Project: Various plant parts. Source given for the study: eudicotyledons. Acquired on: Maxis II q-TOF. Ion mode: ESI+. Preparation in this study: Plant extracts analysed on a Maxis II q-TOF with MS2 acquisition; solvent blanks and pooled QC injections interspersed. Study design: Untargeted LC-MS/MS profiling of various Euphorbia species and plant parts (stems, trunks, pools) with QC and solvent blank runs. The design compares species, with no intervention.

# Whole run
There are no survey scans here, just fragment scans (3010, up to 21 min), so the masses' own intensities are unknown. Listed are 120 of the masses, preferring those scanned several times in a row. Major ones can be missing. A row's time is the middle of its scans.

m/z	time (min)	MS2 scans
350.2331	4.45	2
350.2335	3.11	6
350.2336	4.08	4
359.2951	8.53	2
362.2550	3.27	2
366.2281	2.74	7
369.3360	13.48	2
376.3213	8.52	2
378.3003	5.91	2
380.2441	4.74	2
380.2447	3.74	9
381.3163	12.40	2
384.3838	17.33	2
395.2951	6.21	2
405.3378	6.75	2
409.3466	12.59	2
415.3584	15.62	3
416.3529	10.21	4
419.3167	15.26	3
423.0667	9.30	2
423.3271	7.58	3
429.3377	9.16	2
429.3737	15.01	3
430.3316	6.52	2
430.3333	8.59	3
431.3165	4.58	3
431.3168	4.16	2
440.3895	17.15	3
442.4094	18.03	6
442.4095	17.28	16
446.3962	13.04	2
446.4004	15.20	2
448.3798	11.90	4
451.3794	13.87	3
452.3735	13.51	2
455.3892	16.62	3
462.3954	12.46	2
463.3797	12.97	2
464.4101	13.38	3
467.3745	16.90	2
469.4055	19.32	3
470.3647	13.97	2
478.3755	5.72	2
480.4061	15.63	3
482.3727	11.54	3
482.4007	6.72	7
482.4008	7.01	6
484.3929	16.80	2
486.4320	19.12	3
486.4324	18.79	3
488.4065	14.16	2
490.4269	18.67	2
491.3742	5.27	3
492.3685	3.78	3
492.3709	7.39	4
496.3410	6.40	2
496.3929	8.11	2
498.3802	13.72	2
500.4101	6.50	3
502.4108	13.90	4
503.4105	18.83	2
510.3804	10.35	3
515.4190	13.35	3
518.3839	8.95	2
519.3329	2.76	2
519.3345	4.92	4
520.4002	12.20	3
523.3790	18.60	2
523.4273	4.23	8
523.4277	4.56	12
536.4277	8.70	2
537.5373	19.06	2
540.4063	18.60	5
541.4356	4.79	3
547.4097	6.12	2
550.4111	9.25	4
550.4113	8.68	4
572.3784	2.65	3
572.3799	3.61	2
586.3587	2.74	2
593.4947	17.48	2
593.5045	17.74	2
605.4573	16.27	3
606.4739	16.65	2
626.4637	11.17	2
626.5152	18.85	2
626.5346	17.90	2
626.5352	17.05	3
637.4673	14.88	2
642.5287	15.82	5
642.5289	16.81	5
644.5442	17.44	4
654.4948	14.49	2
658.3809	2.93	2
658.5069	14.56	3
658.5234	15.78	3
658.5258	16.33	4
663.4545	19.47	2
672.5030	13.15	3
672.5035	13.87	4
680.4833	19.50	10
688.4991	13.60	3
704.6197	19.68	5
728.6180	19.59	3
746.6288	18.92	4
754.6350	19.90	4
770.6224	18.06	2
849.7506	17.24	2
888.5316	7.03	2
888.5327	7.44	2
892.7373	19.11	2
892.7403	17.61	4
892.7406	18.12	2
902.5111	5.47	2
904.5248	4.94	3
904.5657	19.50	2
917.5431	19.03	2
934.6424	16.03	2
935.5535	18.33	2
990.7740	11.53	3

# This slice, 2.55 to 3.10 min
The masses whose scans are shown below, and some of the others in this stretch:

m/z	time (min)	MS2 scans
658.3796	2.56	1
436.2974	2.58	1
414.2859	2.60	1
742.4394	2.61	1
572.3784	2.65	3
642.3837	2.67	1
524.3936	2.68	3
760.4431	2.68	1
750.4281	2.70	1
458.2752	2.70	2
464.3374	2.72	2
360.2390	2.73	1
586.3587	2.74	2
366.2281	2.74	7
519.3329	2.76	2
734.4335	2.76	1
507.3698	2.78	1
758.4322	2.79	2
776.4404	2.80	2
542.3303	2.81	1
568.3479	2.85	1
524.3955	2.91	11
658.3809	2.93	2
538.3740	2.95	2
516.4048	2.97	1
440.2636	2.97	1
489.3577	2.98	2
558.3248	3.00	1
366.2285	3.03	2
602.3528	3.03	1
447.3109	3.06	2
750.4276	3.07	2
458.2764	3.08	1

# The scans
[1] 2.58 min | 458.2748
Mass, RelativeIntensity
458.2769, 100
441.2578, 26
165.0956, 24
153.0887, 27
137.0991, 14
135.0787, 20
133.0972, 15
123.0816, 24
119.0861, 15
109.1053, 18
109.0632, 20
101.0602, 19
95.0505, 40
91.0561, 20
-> Best ion formula, uncertain: C23H40NO8+.

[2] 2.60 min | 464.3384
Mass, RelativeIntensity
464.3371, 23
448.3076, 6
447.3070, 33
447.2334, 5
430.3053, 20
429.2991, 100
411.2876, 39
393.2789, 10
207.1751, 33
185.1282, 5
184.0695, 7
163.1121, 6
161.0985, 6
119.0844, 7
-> C27H46NO5+; most likely C27H42O5 as [M+NH4]+. No structure assigned.
Annotated peaks: m/z 163.1121 C11H15O+; m/z 207.1751 C14H23O+; m/z 393.2789 C27H37O2+; m/z 411.2876 C27H39O3+ loss of 2 H2O + NH3; m/z 429.2991 C27H41O4+ loss of H2O + NH3; m/z 464.3371 precursor

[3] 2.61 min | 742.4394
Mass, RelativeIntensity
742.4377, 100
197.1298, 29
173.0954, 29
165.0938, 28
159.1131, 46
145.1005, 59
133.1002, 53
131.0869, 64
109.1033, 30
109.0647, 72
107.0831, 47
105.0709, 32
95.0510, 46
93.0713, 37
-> Ion formula C38H64NO13+; adduct and structure open.

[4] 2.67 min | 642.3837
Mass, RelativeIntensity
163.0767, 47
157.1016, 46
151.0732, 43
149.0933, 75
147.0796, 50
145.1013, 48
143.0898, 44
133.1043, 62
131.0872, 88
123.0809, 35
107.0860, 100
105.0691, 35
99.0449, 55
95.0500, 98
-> By mass alone: 157.1016 C12H13+, 145.1013 C11H13+, 123.0809 C8H11O+, 107.0860 C8H11+, 105.0691 C8H9+, 99.0449 C5H7O2+, 95.0500 C6H7O+. Formula: undetermined. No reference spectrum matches.

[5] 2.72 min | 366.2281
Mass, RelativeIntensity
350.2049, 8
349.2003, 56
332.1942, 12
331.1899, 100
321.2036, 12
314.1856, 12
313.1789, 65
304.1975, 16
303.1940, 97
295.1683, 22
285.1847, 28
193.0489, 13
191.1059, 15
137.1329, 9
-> C20H32NO5+; most likely C20H28O5 as [M+NH4]+. No structure assigned.
Annotated peaks: m/z 137.1329 C10H17+; m/z 191.1059 C12H15O2+ loss of C8H17NO3; m/z 193.0489 C10H9O4+ loss of C10H23NO; m/z 285.1847 C19H25O2+; m/z 295.1683 C20H23O2+; m/z 303.1940 C19H27O3+ loss of CH5NO2; m/z 313.1789 C20H25O3+ loss of 2 H2O + NH3; m/z 331.1899 C20H27O4+ loss of H2O + NH3; m/z 349.2003 C20H29O5+ loss of NH3

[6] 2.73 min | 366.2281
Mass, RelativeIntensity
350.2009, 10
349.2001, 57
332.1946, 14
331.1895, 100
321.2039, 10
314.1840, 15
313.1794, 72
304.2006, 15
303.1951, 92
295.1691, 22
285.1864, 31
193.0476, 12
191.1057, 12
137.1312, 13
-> C20H32NO5+; most likely C20H28O5 as [M+NH4]+. No structure assigned.
Annotated peaks: m/z 191.1057 C12H15O2+ loss of C8H17NO3; m/z 285.1864 C19H25O2+; m/z 295.1691 C20H23O2+; m/z 303.1951 C19H27O3+ loss of CH5NO2; m/z 313.1794 C20H25O3+ loss of 2 H2O + NH3; m/z 331.1895 C20H27O4+ loss of H2O + NH3; m/z 349.2001 C20H29O5+ loss of NH3

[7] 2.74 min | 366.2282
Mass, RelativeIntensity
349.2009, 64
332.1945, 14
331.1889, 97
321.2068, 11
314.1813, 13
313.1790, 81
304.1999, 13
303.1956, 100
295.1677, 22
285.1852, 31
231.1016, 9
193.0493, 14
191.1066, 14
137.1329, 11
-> C20H32NO5+; most likely C20H28O5 as [M+NH4]+. No structure assigned.
Annotated peaks: m/z 137.1329 C10H17+; m/z 191.1066 C12H15O2+ loss of C8H17NO3; m/z 193.0493 C10H9O4+ loss of C10H23NO; m/z 285.1852 C19H25O2+; m/z 295.1677 C20H23O2+; m/z 303.1956 C19H27O3+ loss of CH5NO2; m/z 313.1790 C20H25O3+ loss of 2 H2O + NH3; m/z 321.2068 C19H29O4+ loss of CH3NO; m/z 331.1889 C20H27O4+ loss of H2O + NH3; m/z 349.2009 C20H29O5+ loss of NH3

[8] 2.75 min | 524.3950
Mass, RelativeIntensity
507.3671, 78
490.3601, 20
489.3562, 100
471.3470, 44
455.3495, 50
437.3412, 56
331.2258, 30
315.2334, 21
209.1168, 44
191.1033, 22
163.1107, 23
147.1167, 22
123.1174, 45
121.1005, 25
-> C30H54NO6+; most likely C30H50O6 as [M+NH4]+. No structure assigned.
Annotated peaks: m/z 163.1107 C11H15O+; m/z 209.1168 C12H17O3+; m/z 471.3470 C30H47O4+ loss of 2 H2O + NH3; m/z 489.3562 C30H49O5+ loss of H2O + NH3; m/z 507.3671 C30H51O6+ loss of NH3

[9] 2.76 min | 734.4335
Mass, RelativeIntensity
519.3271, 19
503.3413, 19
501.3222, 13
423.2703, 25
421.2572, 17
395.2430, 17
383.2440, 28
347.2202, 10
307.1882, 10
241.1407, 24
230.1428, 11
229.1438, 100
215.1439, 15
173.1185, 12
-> Formula: undetermined. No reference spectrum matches.

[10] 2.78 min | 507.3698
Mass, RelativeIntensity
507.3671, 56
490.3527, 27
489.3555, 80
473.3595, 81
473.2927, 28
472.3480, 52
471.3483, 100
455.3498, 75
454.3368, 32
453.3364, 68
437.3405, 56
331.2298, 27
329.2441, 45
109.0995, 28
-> Best ion formula, uncertain: C30H51O6+.

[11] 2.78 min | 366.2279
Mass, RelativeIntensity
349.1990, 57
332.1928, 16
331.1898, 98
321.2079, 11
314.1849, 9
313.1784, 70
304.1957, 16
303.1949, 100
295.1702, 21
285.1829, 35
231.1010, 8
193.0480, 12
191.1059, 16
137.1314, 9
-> C20H32NO5+; most likely C20H28O5 as [M+NH4]+. No structure assigned.
Annotated peaks: m/z 191.1059 C12H15O2+ loss of C8H17NO3; m/z 295.1702 C20H23O2+; m/z 303.1949 C19H27O3+ loss of CH5NO2; m/z 313.1784 C20H25O3+ loss of 2 H2O + NH3; m/z 331.1898 C20H27O4+ loss of H2O + NH3; m/z 349.1990 C20H29O5+ loss of NH3

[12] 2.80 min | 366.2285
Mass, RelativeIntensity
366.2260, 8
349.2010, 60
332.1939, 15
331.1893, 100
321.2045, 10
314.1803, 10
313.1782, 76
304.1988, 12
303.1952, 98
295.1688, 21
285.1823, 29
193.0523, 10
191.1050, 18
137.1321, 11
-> C20H32NO5+; most likely C20H28O5 as [M+NH4]+. No structure assigned.
Annotated peaks: m/z 137.1321 C10H17+; m/z 295.1688 C20H23O2+; m/z 303.1952 C19H27O3+ loss of CH5NO2; m/z 313.1782 C20H25O3+ loss of 2 H2O + NH3; m/z 321.2045 C19H29O4+ loss of CH3NO; m/z 331.1893 C20H27O4+ loss of H2O + NH3; m/z 349.2010 C20H29O5+ loss of NH3; m/z 366.2260 precursor

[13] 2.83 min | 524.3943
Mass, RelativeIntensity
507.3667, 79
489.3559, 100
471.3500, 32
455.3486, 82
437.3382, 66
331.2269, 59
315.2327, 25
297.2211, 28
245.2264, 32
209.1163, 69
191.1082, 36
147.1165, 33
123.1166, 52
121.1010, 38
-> C30H54NO6+; most likely C30H50O6 as [M+NH4]+. No structure assigned.
Annotated peaks: m/z 209.1163 C12H17O3+; m/z 245.2264 C18H29+; m/z 489.3559 C30H49O5+ loss of H2O + NH3; m/z 507.3667 C30H51O6+ loss of NH3

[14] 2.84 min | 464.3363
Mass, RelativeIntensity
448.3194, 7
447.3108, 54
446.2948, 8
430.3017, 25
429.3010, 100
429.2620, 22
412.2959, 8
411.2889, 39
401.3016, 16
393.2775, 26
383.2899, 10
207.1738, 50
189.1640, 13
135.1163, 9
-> C27H46NO5+; most likely C27H42O5 as [M+NH4]+. No structure assigned.
Annotated peaks: m/z 189.1640 C14H21+; m/z 207.1738 C14H23O+; m/z 393.2775 C27H37O2+; m/z 411.2889 C27H39O3+ loss of 2 H2O + NH3; m/z 429.3010 C27H41O4+ loss of H2O + NH3; m/z 447.3108 C27H43O5+ loss of NH3

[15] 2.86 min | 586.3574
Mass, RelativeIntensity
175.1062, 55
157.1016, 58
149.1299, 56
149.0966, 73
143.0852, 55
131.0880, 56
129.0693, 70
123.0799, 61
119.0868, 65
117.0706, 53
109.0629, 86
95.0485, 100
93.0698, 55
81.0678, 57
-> Best ion formula, uncertain: C30H52NO10+. A better scan would help confirm this.

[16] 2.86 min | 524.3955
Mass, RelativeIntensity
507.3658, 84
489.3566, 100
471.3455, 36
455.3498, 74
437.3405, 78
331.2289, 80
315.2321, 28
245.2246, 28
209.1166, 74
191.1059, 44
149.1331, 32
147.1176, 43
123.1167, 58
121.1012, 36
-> C30H54NO6+; most likely C30H50O6 as [M+NH4]+. No structure assigned.
Annotated peaks: m/z 191.1059 C12H15O2+; m/z 209.1166 C12H17O3+; m/z 471.3455 C30H47O4+ loss of 2 H2O + NH3; m/z 489.3566 C30H49O5+ loss of H2O + NH3; m/z 507.3658 C30H51O6+ loss of NH3

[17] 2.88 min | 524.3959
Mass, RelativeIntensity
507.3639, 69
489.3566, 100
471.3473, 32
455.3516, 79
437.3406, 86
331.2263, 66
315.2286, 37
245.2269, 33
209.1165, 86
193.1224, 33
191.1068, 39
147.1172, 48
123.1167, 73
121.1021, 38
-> C30H54NO6+; most likely C30H50O6 as [M+NH4]+. No structure assigned.
Annotated peaks: m/z 191.1068 C12H15O2+; m/z 193.1224 C12H17O2+; m/z 209.1165 C12H17O3+; m/z 245.2269 C18H29+; m/z 471.3473 C30H47O4+ loss of 2 H2O + NH3; m/z 489.3566 C30H49O5+ loss of H2O + NH3

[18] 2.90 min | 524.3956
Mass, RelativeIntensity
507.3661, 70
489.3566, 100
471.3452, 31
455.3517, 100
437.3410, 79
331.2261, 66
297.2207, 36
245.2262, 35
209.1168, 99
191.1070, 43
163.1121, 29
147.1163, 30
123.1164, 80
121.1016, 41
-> C30H54NO6+; most likely C30H50O6 as [M+NH4]+. No structure assigned.
Annotated peaks: m/z 163.1121 C11H15O+; m/z 191.1070 C12H15O2+; m/z 209.1168 C12H17O3+; m/z 245.2262 C18H29+; m/z 471.3452 C30H47O4+ loss of 2 H2O + NH3; m/z 489.3566 C30H49O5+ loss of H2O + NH3; m/z 507.3661 C30H51O6+ loss of NH3

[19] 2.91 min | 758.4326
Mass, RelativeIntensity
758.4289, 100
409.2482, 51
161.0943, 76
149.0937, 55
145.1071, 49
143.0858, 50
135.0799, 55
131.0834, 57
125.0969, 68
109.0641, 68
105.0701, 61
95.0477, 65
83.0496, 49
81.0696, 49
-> Best ion formula, uncertain: C38H64NO14+. A better scan would help confirm this.

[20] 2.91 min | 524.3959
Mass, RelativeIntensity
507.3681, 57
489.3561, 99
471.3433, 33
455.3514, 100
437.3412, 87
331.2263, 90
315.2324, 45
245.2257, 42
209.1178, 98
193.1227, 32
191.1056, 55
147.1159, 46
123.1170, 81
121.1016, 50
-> C30H54NO6+; most likely C30H50O6 as [M+NH4]+. No structure assigned.
Annotated peaks: m/z 191.1056 C12H15O2+; m/z 193.1227 C12H17O2+; m/z 209.1178 C12H17O3+; m/z 245.2257 C18H29+; m/z 489.3561 C30H49O5+ loss of H2O + NH3; m/z 507.3681 C30H51O6+ loss of NH3

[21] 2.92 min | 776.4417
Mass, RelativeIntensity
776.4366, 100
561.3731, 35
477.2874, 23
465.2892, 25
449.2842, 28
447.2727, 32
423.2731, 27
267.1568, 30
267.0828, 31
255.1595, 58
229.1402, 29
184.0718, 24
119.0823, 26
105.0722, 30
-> Formula: undetermined. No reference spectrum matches.

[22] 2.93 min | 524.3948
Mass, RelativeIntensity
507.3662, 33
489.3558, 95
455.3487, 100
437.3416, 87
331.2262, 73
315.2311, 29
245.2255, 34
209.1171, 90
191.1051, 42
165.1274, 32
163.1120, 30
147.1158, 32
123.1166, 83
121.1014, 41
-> C30H54NO6+; most likely C30H50O6 as [M+NH4]+. No structure assigned.
Annotated peaks: m/z 163.1120 C11H15O+; m/z 165.1274 C11H17O+; m/z 209.1171 C12H17O3+; m/z 245.2255 C18H29+; m/z 489.3558 C30H49O5+ loss of H2O + NH3; m/z 507.3662 C30H51O6+ loss of NH3

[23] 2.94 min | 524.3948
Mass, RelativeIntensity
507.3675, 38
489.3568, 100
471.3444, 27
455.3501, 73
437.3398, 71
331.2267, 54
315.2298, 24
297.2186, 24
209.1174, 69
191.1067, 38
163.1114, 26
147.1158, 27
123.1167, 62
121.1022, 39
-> C30H54NO6+; most likely C30H50O6 as [M+NH4]+. No structure assigned.
Annotated peaks: m/z 163.1114 C11H15O+; m/z 191.1067 C12H15O2+; m/z 209.1174 C12H17O3+; m/z 471.3444 C30H47O4+ loss of 2 H2O + NH3; m/z 489.3568 C30H49O5+ loss of H2O + NH3; m/z 507.3675 C30H51O6+ loss of NH3

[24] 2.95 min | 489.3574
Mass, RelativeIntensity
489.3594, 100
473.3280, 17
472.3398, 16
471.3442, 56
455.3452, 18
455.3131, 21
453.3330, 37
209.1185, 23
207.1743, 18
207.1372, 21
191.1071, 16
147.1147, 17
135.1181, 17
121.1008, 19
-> Ion formula C30H49O5+; adduct and structure open.

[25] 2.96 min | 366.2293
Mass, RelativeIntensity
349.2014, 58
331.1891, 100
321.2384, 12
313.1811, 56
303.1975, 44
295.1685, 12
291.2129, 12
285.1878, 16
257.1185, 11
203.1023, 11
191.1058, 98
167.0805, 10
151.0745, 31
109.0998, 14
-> Best ion formula, uncertain: C20H32NO5+.
Annotated peaks: m/z 151.0745 C9H11O2+; m/z 191.1058 C12H15O2+ loss of C8H17NO3; m/z 295.1685 C20H23O2+; m/z 313.1811 C20H25O3+ loss of 2 H2O + NH3; m/z 331.1891 C20H27O4+ loss of H2O + NH3; m/z 349.2014 C20H29O5+ loss of NH3

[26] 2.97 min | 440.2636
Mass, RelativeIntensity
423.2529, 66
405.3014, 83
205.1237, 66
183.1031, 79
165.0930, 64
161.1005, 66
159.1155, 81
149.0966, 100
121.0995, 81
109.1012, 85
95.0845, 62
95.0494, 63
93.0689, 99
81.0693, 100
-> Best ion formula, uncertain: C23H38NO7+.

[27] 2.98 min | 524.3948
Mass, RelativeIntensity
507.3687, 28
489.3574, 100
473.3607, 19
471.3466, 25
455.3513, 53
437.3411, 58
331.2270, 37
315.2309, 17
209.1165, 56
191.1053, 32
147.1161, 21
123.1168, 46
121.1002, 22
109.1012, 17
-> C30H54NO6+; most likely C30H50O6 as [M+NH4]+. No structure assigned.
Annotated peaks: m/z 109.1012 C8H13+; m/z 209.1165 C12H17O3+; m/z 471.3466 C30H47O4+ loss of 2 H2O + NH3; m/z 489.3574 C30H49O5+ loss of H2O + NH3; m/z 507.3687 C30H51O6+ loss of NH3

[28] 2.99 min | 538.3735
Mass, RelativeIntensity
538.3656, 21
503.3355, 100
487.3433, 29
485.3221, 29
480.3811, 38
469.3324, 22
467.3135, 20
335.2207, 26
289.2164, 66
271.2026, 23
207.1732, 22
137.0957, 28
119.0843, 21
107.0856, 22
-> Best ion formula, uncertain: C30H52NO7+. This spectrum alone may not be enough to confirm it.
Annotated peaks: m/z 107.0856 C8H11+; m/z 137.0957 C9H13O+; m/z 207.1732 C14H23O+; m/z 289.2164 C19H29O2+; m/z 335.2207 C20H31O4+; m/z 467.3135 C30H43O4+; m/z 480.3811 C29H52O5+•; m/z 503.3355 C30H47O6+ loss of H2O + NH3

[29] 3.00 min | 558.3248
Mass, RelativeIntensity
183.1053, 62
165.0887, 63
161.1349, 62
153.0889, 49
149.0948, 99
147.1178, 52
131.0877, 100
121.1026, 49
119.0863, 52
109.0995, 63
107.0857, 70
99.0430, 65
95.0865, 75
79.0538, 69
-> By mass alone: 119.0863 C9H11+, 107.0857 C8H11+, 79.0538 C6H7+. Formula: undetermined. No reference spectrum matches.

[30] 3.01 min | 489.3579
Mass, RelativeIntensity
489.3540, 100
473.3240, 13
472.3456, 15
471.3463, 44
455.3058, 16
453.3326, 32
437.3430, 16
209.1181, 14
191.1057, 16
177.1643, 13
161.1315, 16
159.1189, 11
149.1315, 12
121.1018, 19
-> Neutral losses: H2O to 471.3463. Formula: undetermined. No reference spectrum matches.

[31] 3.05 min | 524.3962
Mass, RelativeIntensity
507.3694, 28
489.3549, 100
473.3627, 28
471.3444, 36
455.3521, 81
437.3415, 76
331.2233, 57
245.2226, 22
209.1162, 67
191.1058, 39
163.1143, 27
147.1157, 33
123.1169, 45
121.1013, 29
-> C30H54NO6+; most likely C30H50O6 as [M+NH4]+. No structure assigned.
Annotated peaks: m/z 191.1058 C12H15O2+; m/z 209.1162 C12H17O3+; m/z 471.3444 C30H47O4+ loss of 2 H2O + NH3; m/z 489.3549 C30H49O5+ loss of H2O + NH3; m/z 507.3694 C30H51O6+ loss of NH3

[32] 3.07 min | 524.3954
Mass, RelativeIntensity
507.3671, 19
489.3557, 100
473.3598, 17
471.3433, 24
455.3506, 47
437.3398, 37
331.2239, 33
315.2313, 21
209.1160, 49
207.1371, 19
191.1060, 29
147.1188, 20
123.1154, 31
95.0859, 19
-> C30H54NO6+; most likely C30H50O6 as [M+NH4]+. No structure assigned.
Annotated peaks: m/z 95.0859 C7H11+; m/z 191.1060 C12H15O2+; m/z 207.1371 C13H19O2+; m/z 209.1160 C12H17O3+; m/z 489.3557 C30H49O5+ loss of H2O + NH3; m/z 507.3671 C30H51O6+ loss of NH3

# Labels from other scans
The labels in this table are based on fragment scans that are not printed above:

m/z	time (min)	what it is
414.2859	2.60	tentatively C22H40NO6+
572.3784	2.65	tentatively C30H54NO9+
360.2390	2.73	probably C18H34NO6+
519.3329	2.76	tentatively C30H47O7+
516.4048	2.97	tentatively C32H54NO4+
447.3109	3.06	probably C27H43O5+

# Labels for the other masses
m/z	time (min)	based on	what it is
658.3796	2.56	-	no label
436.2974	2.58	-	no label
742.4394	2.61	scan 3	probably C38H64NO13+
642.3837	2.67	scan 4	no label
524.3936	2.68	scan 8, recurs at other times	probably C30H50O6 [M+NH4]+ (perhaps background, or a peak's tail)
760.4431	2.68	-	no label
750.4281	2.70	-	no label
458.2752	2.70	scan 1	tentatively C23H40NO8+
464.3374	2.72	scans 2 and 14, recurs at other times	probably C27H42O5 [M+NH4]+ (perhaps background, or a peak's tail)
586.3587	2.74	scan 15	tentatively C30H52NO10+
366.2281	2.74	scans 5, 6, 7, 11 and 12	probably C20H28O5 [M+NH4]+
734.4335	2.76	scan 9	no label
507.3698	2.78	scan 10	tentatively C30H51O6+
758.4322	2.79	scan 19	tentatively C38H64NO14+
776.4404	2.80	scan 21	no label
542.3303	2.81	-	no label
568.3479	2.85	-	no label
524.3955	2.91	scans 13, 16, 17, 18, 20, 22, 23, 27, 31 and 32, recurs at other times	probably C30H50O6 [M+NH4]+ (perhaps background, or a peak's tail)
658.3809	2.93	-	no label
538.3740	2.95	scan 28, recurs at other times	tentatively C30H52NO7+ (perhaps background, or a peak's tail)
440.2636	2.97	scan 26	tentatively C23H38NO7+
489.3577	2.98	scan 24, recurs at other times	probably C30H49O5+ (perhaps background, or a peak's tail)
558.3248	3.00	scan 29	no label
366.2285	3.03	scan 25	tentatively C20H32NO5+
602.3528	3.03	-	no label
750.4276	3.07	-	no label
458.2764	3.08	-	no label